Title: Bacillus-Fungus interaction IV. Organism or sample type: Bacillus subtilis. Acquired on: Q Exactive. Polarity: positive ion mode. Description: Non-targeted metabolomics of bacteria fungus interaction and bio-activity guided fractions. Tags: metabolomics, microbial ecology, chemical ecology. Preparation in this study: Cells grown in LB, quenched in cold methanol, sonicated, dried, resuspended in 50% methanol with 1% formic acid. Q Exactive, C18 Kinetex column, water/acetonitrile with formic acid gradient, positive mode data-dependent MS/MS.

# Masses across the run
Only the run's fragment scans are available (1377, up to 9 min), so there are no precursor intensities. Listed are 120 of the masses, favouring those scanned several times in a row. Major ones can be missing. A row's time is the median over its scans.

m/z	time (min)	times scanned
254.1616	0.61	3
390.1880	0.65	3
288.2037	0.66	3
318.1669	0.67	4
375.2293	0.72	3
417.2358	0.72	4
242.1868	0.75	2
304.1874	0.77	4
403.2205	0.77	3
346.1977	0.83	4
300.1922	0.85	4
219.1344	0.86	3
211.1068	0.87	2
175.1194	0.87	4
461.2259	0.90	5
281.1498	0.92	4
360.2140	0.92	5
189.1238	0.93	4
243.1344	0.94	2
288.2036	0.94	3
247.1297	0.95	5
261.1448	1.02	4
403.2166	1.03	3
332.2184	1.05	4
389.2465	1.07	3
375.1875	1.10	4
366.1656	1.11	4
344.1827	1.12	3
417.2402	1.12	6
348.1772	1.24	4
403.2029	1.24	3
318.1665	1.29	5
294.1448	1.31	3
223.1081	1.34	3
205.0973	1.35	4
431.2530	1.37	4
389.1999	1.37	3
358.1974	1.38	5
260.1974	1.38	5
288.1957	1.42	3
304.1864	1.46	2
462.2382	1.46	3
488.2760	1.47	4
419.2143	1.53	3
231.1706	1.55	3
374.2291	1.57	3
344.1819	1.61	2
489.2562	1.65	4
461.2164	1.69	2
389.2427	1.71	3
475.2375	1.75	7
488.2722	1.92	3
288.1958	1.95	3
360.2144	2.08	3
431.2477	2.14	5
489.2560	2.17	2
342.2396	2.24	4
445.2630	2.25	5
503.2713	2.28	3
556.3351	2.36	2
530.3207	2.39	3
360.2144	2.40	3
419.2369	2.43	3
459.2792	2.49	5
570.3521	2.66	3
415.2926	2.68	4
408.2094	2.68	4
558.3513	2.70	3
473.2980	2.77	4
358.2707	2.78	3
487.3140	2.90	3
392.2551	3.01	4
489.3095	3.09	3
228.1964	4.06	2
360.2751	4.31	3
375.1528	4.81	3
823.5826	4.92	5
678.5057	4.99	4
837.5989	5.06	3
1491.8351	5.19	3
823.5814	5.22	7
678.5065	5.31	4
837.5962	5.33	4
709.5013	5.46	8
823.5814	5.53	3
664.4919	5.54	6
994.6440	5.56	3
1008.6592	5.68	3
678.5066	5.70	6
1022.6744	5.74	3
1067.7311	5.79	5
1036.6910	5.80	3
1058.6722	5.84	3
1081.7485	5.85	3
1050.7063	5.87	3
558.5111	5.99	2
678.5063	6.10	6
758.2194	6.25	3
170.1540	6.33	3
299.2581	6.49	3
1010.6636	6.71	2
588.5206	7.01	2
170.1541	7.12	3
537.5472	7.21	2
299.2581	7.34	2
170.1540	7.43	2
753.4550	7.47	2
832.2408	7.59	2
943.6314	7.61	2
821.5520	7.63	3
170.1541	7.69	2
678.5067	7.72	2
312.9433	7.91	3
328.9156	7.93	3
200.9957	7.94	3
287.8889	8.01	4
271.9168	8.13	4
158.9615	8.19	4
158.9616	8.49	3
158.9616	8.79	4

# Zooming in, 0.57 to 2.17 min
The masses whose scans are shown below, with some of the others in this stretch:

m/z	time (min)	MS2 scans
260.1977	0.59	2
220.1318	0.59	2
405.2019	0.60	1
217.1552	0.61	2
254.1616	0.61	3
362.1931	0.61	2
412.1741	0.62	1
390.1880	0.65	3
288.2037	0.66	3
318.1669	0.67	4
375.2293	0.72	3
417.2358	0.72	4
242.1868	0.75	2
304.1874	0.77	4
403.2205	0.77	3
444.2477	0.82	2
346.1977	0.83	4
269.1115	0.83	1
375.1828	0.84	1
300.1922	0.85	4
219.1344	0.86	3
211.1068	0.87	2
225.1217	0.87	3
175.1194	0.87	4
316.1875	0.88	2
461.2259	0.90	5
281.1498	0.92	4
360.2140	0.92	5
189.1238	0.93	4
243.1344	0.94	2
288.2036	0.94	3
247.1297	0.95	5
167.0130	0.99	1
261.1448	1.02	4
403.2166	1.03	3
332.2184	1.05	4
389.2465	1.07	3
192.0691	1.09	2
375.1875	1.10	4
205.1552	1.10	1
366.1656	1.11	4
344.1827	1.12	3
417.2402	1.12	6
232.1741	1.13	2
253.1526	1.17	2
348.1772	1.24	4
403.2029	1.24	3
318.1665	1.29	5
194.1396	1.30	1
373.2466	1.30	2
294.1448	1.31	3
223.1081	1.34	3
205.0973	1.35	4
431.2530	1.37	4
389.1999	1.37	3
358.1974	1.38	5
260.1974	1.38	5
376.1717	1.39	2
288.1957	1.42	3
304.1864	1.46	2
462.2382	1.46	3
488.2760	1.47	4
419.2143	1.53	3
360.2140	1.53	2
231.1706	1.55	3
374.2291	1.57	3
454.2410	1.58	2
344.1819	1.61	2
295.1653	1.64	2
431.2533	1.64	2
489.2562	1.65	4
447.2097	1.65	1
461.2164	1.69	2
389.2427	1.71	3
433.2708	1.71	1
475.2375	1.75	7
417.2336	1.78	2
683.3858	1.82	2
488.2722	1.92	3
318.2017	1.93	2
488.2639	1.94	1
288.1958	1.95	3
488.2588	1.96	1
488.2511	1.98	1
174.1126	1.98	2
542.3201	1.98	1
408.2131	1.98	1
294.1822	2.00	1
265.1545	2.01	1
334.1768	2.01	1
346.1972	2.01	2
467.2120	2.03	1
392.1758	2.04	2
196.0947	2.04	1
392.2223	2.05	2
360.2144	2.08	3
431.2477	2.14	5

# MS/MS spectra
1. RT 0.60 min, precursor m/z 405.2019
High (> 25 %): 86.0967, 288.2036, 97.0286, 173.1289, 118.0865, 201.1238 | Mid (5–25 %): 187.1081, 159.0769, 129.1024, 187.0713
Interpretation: Fragments with one fitting formula: 118.0865 C5H12NO2+, 97.0286 C5H5O2+, 86.0967 C5H12N+.

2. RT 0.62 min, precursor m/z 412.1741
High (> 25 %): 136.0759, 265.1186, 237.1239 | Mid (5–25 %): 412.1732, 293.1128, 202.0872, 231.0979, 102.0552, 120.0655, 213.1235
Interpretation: Tentatively Tyr-Glu-Thr, CC(O)C(NC(=O)C(CCC(=O)O)NC(=O)C(N)Cc1ccc(O)cc1)C(=O)O or a related isomer (C18H25N3O8, [M+H]+).
Assigned peaks: 102.0552 = C4H8NO2+; 120.0655 = C4H10NO3+; 136.0759 = C8H10NO+; 202.0872 = C12H12NO2+; 213.1235 = C10H17N2O3+; 231.0979 = C9H15N2O5+; 237.1239 = C12H17N2O3+; 265.1186 = C13H17N2O4+; 293.1128 = C14H17N2O5+; 412.1732 = precursor
Chance of each structure for C18H25N3O8 [M+H]+: Tyr-Glu-Thr, CC(O)C(NC(=O)C(CCC(=O)O)NC(=O)C(N)Cc1ccc(O)cc1)C(=O)O, p=0.33; not listed, p=0.67

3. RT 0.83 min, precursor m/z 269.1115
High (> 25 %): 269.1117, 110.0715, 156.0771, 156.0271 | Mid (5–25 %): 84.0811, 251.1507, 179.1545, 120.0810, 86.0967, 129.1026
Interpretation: Ion C10H18N2NaO5+, likely [M+Na]+ of C10H18N2O5; structure open.

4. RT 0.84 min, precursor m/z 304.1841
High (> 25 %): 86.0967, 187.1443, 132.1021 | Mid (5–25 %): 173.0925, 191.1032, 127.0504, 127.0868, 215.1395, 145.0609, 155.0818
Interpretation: Fragments with one fitting formula: 86.0967 C5H12N+.

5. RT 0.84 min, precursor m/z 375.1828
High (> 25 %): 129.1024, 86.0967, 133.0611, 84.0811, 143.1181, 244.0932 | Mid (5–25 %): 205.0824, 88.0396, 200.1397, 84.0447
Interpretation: Fragments with one fitting formula: 88.0396 C3H6NO2+, 86.0967 C5H12N+, 84.0811 C5H10N+, 84.0447 C4H6NO+.

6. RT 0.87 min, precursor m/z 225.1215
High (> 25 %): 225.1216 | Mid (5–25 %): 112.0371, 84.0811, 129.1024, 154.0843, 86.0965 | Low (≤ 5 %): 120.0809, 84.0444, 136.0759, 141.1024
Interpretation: Ion C9H18N2NaO3+, likely [M+Na]+ of C9H18N2O3; structure open. Class: Carboxylic acids and derivatives.
Assigned peaks: 84.0444 = C4H6NO+; 84.0811 = C5H10N+; 86.0965 = C5H12N+; 112.0371 = C3H7NNaO2+; 120.0809 = C8H10N+; 129.1024 = C6H13N2O+ (loss of C3H5NaO2); 136.0759 = C8H10NO+; 141.1024 = C7H13N2O+ (loss of C2H5NaO2); 154.0843 = C6H13NNaO2+ (loss of C3H5NO); 225.1216 = precursor
Chance of each structure for C9H18N2O3 [M+Na]+: Ala-Leu, CC(C)CC(NC(=O)C(C)N)C(=O)O, p=0.23; Leu-ala, CC(C)CC(N)C(=O)NC(C)C(=O)O, p=0.11; Ala-Ile, CCC(C)C(NC(=O)C(C)N)C(=O)O, p=0.09; H-ile-ala-oh, CCC(C)C(N)C(=O)NC(C)C(=O)O, p=0.08; not listed, p=0.49

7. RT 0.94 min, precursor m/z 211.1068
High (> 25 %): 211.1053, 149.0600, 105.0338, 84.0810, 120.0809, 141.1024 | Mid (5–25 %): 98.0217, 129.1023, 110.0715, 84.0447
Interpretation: Best ion formula, uncertain: C8H16N2NaO3+.
Assigned peaks: 84.0447 = C4H6NO+; 84.0810 = C5H10N+; 98.0217 = C2H5NNaO2+; 105.0338 = C7H5O+; 120.0809 = C8H10N+; 129.1023 = C6H13N2O+ (loss of C2H3NaO2); 141.1024 = C7H13N2O+ (loss of CH3NaO2); 211.1053 = precursor

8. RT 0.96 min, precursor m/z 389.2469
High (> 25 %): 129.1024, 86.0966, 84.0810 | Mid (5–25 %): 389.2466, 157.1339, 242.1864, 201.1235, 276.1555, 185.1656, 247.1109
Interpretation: Best ion formula, uncertain: C22H33N2O4+.
Assigned peaks: 84.0810 = C5H10N+; 86.0966 = C5H12N+; 129.1024 = C6H13N2O+; 157.1339 = C8H17N2O+; 185.1656 = C10H21N2O+; 201.1235 = C9H17N2O3+; 389.2466 = precursor

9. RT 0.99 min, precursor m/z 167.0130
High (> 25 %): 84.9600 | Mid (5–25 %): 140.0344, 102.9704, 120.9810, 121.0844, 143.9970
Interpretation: Probably not a sample metabolite as such: calcium adduct ion, CaC5H7N2O2+.

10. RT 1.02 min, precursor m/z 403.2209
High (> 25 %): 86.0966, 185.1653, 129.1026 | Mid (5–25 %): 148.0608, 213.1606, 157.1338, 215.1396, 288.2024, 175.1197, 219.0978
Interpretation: Ion C17H31N4O7+, likely [M+H]+ of C17H30N4O7; structure open. Class: Polypeptides. This scan alone may not settle the call.
Assigned peaks: 86.0966 = C5H12N+; 129.1026 = C6H13N2O+; 148.0608 = C5H10NO4+; 157.1338 = C8H17N2O+; 175.1197 = C6H15N4O2+; 185.1653 = C10H21N2O+; 213.1606 = C11H21N2O2+; 215.1396 = C10H19N2O3+; 219.0978 = C8H15N2O5+

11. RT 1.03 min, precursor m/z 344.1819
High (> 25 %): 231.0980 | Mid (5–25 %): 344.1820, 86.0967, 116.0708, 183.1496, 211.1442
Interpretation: Tentatively Ile-Pro-Asp, CCC(C)C(N)C(=O)N1CCCC1C(=O)NC(CC(=O)O)C(=O)O or a related isomer (C15H25N3O6, [M+H]+).
Assigned peaks: 86.0967 = C5H12N+; 116.0708 = C5H10NO2+; 183.1496 = C10H19N2O+; 211.1442 = C11H19N2O2+; 231.0980 = C9H15N2O5+; 344.1820 = precursor
Chance of each structure for C15H25N3O6 [M+H]+: Ile-Pro-Asp, CCC(C)C(N)C(=O)N1CCCC1C(=O)NC(CC(=O)O)C(=O)O, p=0.16; Leu-Pro-Asp, CC(C)CC(N)C(=O)N1CCCC1C(=O)NC(CC(=O)O)C(=O)O, p=0.14; not listed, p=0.70

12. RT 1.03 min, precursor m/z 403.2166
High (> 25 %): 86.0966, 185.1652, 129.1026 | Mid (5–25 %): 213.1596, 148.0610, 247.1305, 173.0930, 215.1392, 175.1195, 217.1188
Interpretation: Ion C17H31N4O7+, likely [M+H]+ of C17H30N4O7; structure open. Class: Polypeptides.
Assigned peaks: 86.0966 = C5H12N+; 129.1026 = C6H13N2O+; 148.0610 = C5H10NO4+; 173.0930 = C7H13N2O3+; 175.1195 = C6H15N4O2+; 185.1652 = C10H21N2O+; 213.1596 = C11H21N2O2+; 215.1392 = C10H19N2O3+; 217.1188 = C9H17N2O4+; 247.1305 = C10H19N2O5+
Chance of each structure for C17H30N4O7 [M+H]+: CC(C)CC(N)C(=O)NC(C)C(=O)NC(C)C(=O)NC(CCC(=O)O)C(=O)O (in silico), p=0.06; CC(C)CC(NC(=O)C(C)N)C(=O)NC(C)C(=O)NC(CCC(=O)O)C(=O)O, p=0.05; CCC(C)C(N)C(=O)NC(C)C(=O)NC(C)C(=O)NC(CCC(=O)O)C(=O)O (in silico), p=0.03; not listed, p=0.86

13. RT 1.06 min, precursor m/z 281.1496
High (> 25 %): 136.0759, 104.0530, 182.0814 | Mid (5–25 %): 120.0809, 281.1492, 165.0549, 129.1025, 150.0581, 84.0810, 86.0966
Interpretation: Ion C14H21N2O4+, likely [M+H]+ of C14H20N2O4; structure open. Class: Carboxylic acids and derivatives. This scan alone may not settle the call.
Assigned peaks: 84.0810 = C5H10N+; 86.0966 = C5H12N+; 120.0809 = C8H10N+; 129.1025 = C6H13N2O+; 136.0759 = C8H10NO+; 165.0549 = C9H9O3+; 182.0814 = C9H12NO3+ (loss of C5H9NO); 281.1492 = precursor
Chance of each structure for C14H20N2O4 [M+H]+: Val-Tyr, CC(C)C(N)C(=O)NC(Cc1ccc(O)cc1)C(=O)O, p=0.11; 2-(5-aminopentanoylamino)-3-(4-hydroxyphenyl)propanoic acid, NCCCCC(=O)NC(Cc1ccc(O)cc1)C(=O)O, p=0.07; Tyrosyl-Valine, CC(C)C(NC(=O)C(N)Cc1ccc(O)cc1)C(=O)O, p=0.05; not listed, p=0.77

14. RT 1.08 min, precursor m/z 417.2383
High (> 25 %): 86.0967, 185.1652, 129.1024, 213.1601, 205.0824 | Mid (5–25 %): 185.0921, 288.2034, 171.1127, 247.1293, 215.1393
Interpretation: Formula candidates: C23H33N2O5+ 0.38. Fragments with one fitting formula: 86.0967 C5H12N+.

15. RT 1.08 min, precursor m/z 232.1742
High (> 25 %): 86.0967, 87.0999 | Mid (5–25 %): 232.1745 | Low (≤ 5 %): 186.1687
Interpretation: Tentatively H-Ile-Val-OH, CCC(C)C(N)C(=O)NC(C(=O)O)C(C)C or a related isomer (C11H22N2O3, [M+H]+). Class: Carboxylic acids and derivatives. What was isolated is the M+1 isotope of that ion.

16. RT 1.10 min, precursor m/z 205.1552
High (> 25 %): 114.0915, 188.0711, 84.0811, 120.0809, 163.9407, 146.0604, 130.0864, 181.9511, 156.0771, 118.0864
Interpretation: Best ion formula, uncertain: C9H21N2O3+.

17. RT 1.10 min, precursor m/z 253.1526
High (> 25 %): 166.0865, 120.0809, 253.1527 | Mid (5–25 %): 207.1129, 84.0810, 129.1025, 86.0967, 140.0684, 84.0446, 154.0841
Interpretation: Best ion formula, uncertain: C11H22N2NaO3+. Class: Carboxylic acids and derivatives.
Assigned peaks: 84.0446 = C4H6NO+; 84.0810 = C5H10N+; 86.0967 = C5H12N+; 120.0809 = C8H10N+; 129.1025 = C6H13N2O+; 140.0684 = C5H11NNaO2+; 154.0841 = C6H13NNaO2+ (loss of C5H9NO); 166.0865 = C9H12NO2+; 253.1527 = precursor

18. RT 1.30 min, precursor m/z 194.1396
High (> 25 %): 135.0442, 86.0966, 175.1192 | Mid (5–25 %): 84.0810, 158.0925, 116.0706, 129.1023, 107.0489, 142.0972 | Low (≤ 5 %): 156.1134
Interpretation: Fragments with one fitting formula: 86.0966 C5H12N+.

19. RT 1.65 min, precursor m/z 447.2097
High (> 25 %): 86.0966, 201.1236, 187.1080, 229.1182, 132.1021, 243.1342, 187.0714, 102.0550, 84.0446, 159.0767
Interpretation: Formula candidates: C18H31N4O9+ 0.10. Fragments with one fitting formula: 159.0767 C6H11N2O3+, 102.0550 C4H8NO2+, 86.0966 C5H12N+, 84.0446 C4H6NO+.

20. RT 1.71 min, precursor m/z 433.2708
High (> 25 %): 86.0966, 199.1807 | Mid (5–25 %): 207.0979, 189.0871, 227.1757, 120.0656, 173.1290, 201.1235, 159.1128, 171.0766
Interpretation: Formula candidates: C24H37N2O5+ 0.26. Fragments with one fitting formula: 171.0766 C7H11N2O3+, 120.0656 C4H10NO3+, 86.0966 C5H12N+.

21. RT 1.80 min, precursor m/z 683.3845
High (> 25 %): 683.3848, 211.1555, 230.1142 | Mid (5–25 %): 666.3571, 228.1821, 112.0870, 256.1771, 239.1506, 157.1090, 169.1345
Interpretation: Neutral losses: NH3 to 666.3571. Fragments with one fitting formula: 169.1345 C9H17N2O+.

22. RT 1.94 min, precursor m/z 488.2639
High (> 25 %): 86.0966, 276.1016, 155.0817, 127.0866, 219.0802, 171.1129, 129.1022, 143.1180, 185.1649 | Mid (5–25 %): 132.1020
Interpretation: Fragments with one fitting formula: 86.0966 C5H12N+.

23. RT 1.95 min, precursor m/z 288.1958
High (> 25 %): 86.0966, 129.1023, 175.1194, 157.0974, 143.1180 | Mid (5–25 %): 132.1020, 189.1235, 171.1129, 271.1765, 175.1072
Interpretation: Fragments with one fitting formula: 86.0966 C5H12N+.

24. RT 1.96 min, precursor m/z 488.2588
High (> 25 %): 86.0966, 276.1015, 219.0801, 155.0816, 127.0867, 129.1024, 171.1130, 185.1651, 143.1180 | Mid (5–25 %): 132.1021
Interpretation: Formula candidates: C26H38N3O4S+ 0.11. Fragments with one fitting formula: 86.0966 C5H12N+.

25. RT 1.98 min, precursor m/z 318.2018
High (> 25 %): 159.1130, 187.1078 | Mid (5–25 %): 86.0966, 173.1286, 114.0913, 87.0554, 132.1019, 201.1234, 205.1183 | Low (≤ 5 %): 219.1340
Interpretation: Ion C14H28N3O5+, likely [M+H]+ of C14H27N3O5; structure open. Class: Carboxylic acids and derivatives.
Assigned peaks: 86.0966 = C5H12N+; 87.0554 = C3H7N2O+; 114.0913 = C6H12NO+; 132.1019 = C6H14NO2+; 159.1130 = C7H15N2O2+; 173.1286 = C8H17N2O2+; 187.1078 = C8H15N2O3+; 201.1234 = C9H17N2O3+; 205.1183 = C8H17N2O4+; 219.1340 = C9H19N2O4+ (loss of C5H9NO)
Chance of each structure for C14H27N3O5 [M+H]+: Ser-Val-Leu, CC(C)CC(NC(=O)C(NC(=O)C(N)CO)C(C)C)C(=O)O, p=0.25; Ser-Val-Ile, CCC(C)C(NC(=O)C(NC(=O)C(N)CO)C(C)C)C(=O)O, p=0.12; not listed, p=0.63

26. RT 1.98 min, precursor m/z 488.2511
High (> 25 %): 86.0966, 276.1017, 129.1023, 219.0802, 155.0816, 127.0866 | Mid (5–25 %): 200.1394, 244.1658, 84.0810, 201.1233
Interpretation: Best ion formula, uncertain: C21H38N5O6S+.
Assigned peaks: 84.0810 = C5H10N+; 86.0966 = C5H12N+; 127.0866 = C6H11N2O+; 129.1023 = C6H13N2O+; 155.0816 = C7H11N2O2+; 200.1394 = C9H18N3O2+; 201.1233 = C9H17N2O3+; 244.1658 = C11H22N3O3+; 276.1017 = C10H18N3O4S+

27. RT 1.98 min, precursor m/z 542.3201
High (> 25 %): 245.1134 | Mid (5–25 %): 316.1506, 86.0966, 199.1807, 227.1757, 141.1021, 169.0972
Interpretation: Best ion formula, uncertain: C25H44N5O8+.
Assigned peaks: 86.0966 = C5H12N+; 141.1021 = C7H13N2O+; 169.0972 = C8H13N2O2+; 199.1807 = C11H23N2O+; 227.1757 = C12H23N2O2+; 245.1134 = C10H17N2O5+; 316.1506 = C13H22N3O6+

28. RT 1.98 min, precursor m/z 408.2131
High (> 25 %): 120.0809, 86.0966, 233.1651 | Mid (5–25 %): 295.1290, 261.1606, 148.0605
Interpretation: Ion C20H30N3O6+, likely [M+H]+ of C20H29N3O6; structure open. Class: Polypeptides.
Assigned peaks: 86.0966 = C5H12N+; 120.0809 = C8H10N+; 148.0605 = C5H10NO4+; 233.1651 = C14H21N2O+; 261.1606 = C15H21N2O2+; 295.1290 = C14H19N2O5+
Chance of each structure for C20H29N3O6 [M+H]+: Leu-Phe-Glu, CC(C)CC(N)C(=O)NC(Cc1ccccc1)C(=O)NC(CCC(=O)O)C(=O)O, p=0.28; Ile-Phe-Glu, CCC(C)C(N)C(=O)NC(Cc1ccccc1)C(=O)NC(CCC(=O)O)C(=O)O, p=0.17; not listed, p=0.55

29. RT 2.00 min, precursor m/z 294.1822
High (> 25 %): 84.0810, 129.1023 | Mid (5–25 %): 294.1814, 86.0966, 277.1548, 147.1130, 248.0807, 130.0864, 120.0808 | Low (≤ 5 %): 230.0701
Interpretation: Tentatively Lysylphenylalanine, NCCCCC(N)C(=O)NC(Cc1ccccc1)C(=O)O or a related isomer (C15H23N3O3, [M+H]+). Class: Carboxylic acids and derivatives.
Assigned peaks: 84.0810 = C5H10N+; 86.0966 = C5H12N+; 120.0808 = C8H10N+; 129.1023 = C6H13N2O+; 130.0864 = C6H12NO2+; 147.1130 = C6H15N2O2+; 277.1548 = C15H21N2O3+ (loss of NH3); 294.1814 = precursor

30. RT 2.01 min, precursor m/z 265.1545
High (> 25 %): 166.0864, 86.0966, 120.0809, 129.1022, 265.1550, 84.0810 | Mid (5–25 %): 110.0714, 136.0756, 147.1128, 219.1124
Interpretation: Formula candidates: C14H21N2O3+ 0.86. If C14H21N2O3+: fragments: 219.1124 C12H15N2O2+, 166.0864 C9H12NO2+, 147.1128 C6H15N2O2+, 136.0756 C8H10NO+, 129.1022 C6H13N2O+, 120.0809 C8H10N+, 86.0966 C5H12N+, 84.0810 C5H10N+.

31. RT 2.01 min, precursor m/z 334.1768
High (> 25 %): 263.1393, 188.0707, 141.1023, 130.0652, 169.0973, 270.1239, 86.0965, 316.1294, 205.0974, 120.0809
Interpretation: Tentatively Ala-Pro-Phe, CC(N)C(=O)N1CCCC1C(=O)NC(Cc1ccccc1)C(=O)O or a related isomer (C17H23N3O4, [M+H]+).
Assigned peaks: 86.0965 = C5H12N+; 120.0809 = C8H10N+; 130.0652 = C9H8N+; 141.1023 = C7H13N2O+; 169.0973 = C8H13N2O2+; 188.0707 = C11H10NO2+; 205.0974 = C11H13N2O2+; 263.1393 = C14H19N2O3+ (loss of C3H5NO); 270.1239 = C15H16N3O2+

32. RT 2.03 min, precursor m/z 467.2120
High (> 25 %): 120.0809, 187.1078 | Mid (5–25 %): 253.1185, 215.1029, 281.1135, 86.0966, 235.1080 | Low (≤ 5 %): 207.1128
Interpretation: Best ion formula, uncertain: C21H31N4O8+. This scan alone may not settle the call.
Assigned peaks: 86.0966 = C5H12N+; 120.0809 = C8H10N+; 187.1078 = C8H15N2O3+; 207.1128 = C11H15N2O2+; 215.1029 = C9H15N2O4+; 235.1080 = C12H15N2O3+; 253.1185 = C12H17N2O4+; 281.1135 = C13H17N2O5+

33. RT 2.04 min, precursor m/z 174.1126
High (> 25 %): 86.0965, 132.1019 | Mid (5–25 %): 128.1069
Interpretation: Tentatively N-acetyl-l-leucine, CC(=O)NC(CC(C)C)C(=O)O or a related isomer (C8H15NO3, [M+H]+). Class: Carboxylic acids and derivatives.
Assigned peaks: 86.0965 = C5H12N+ (loss of C3H4O3); 128.1069 = C7H14NO+ (loss of CH2O2); 132.1019 = C6H14NO2+ (loss of C2H2O)

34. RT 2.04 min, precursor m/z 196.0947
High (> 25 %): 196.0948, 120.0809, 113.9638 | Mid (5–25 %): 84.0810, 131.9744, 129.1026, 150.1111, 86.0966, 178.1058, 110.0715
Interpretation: Comes out with scan 33, and the two masses fit one molecule, C8H15NO3, as [M+H]+ there and [M+Na]+ here. That would make the ion C8H15NNaO3+.

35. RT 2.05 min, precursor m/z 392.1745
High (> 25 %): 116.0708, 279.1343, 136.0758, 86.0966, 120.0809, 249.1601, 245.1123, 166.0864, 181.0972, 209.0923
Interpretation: Fragments with one fitting formula: 120.0809 C8H10N+, 116.0708 C5H10NO2+, 86.0966 C5H12N+.

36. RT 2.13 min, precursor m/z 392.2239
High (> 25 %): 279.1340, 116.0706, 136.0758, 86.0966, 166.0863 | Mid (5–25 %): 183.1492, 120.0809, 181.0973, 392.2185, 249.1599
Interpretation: Fragments with one fitting formula: 120.0809 C8H10N+, 116.0706 C5H10NO2+, 86.0966 C5H12N+.

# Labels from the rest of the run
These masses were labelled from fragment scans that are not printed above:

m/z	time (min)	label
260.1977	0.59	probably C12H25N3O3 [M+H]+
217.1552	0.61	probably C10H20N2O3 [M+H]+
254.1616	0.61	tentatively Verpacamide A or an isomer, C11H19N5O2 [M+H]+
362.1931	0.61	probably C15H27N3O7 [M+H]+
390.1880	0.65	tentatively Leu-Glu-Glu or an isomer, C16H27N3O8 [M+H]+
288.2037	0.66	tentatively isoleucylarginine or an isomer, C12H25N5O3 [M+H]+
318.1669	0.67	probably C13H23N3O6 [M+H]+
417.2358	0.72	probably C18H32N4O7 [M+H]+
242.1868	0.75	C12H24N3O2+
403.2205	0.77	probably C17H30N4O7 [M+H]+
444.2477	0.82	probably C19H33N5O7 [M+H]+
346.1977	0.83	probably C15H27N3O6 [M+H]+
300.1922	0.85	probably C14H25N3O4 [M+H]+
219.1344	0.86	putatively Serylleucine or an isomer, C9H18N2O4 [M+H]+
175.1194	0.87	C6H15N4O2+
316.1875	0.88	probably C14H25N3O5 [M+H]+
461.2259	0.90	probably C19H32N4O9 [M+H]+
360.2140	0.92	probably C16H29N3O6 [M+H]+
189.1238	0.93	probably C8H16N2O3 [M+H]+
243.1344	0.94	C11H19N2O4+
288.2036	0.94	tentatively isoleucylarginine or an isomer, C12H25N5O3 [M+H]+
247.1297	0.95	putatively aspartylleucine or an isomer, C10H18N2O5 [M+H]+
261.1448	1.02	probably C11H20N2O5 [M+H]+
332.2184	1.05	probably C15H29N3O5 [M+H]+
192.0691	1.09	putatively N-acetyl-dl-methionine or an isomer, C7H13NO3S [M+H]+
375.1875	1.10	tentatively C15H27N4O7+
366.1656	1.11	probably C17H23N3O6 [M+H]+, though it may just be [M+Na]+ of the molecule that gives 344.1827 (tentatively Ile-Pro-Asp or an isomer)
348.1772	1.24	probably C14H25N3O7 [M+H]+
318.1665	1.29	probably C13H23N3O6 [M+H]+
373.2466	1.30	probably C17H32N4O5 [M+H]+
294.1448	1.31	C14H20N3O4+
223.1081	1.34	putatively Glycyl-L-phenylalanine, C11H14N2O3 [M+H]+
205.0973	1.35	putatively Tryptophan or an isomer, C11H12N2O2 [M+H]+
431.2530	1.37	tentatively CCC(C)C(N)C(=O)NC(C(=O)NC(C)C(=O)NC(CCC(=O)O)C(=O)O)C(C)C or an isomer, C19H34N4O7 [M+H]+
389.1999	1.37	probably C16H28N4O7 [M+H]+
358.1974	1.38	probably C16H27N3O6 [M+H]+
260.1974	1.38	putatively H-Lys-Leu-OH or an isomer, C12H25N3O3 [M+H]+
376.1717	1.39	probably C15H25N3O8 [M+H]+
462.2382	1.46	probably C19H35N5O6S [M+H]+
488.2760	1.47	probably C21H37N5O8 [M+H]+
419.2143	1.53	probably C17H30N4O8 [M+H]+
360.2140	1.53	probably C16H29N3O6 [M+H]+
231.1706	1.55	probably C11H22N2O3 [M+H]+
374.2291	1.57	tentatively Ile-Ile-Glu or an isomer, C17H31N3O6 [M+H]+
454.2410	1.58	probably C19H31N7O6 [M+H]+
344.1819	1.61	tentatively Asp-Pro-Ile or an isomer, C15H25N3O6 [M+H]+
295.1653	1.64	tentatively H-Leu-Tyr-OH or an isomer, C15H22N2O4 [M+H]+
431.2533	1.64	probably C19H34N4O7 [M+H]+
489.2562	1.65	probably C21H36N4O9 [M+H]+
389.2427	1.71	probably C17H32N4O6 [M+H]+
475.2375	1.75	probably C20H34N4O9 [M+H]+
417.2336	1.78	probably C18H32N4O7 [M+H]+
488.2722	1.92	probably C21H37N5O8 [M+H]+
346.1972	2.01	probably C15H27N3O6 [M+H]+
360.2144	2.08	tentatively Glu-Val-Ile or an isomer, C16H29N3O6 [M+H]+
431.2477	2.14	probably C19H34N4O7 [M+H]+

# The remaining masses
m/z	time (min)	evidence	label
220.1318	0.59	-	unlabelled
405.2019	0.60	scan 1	unlabelled
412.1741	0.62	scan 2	tentatively Tyr-Glu-Thr or an isomer, C18H25N3O8 [M+H]+
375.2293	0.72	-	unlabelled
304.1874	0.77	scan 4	unlabelled
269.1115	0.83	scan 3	probably C10H18N2O5 [M+Na]+
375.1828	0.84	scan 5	unlabelled
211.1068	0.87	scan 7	tentatively C8H16N2NaO3+
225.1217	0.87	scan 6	probably C9H18N2O3 [M+Na]+
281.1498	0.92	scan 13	probably C14H20N2O4 [M+H]+
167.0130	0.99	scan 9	probably a calcium adduct ion
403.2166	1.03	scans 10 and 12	probably C17H30N4O7 [M+H]+
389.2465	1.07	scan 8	tentatively C22H33N2O4+
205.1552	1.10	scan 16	tentatively C9H21N2O3+
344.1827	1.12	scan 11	tentatively Ile-Pro-Asp or an isomer, C15H25N3O6 [M+H]+
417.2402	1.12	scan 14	unlabelled
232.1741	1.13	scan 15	perhaps an isotope peak of C11H23N2O3+
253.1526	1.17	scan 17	tentatively C11H22N2NaO3+
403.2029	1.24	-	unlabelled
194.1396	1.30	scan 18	unlabelled
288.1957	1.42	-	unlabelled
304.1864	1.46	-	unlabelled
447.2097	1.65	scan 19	unlabelled
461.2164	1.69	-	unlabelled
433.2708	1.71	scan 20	unlabelled
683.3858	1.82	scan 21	unlabelled
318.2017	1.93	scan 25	probably C14H27N3O5 [M+H]+
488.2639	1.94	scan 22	unlabelled
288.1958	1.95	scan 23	unlabelled
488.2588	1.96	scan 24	unlabelled
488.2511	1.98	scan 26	tentatively C21H38N5O6S+
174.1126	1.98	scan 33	tentatively N-acetyl-l-leucine or an isomer, C8H15NO3 [M+H]+
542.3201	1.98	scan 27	tentatively C25H44N5O8+
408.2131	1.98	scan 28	probably C20H29N3O6 [M+H]+
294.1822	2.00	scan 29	tentatively Lysylphenylalanine or an isomer, C15H23N3O3 [M+H]+
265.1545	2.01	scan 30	unlabelled
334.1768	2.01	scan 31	tentatively Ala-Pro-Phe or an isomer, C17H23N3O4 [M+H]+
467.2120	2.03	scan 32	tentatively C21H31N4O8+
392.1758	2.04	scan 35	unlabelled
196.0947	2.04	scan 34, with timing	probably [M+Na]+ of the molecule that gives 174.1126 (tentatively N-acetyl-l-leucine or an isomer)
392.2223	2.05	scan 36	unlabelled

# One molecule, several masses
- At 1.98 min, 2 masses probably come from one molecule, tentatively N-acetyl-l-leucine or an isomer (C8H15NO3): 174.1126 [M+H]+ and 196.0947 [M+Na]+.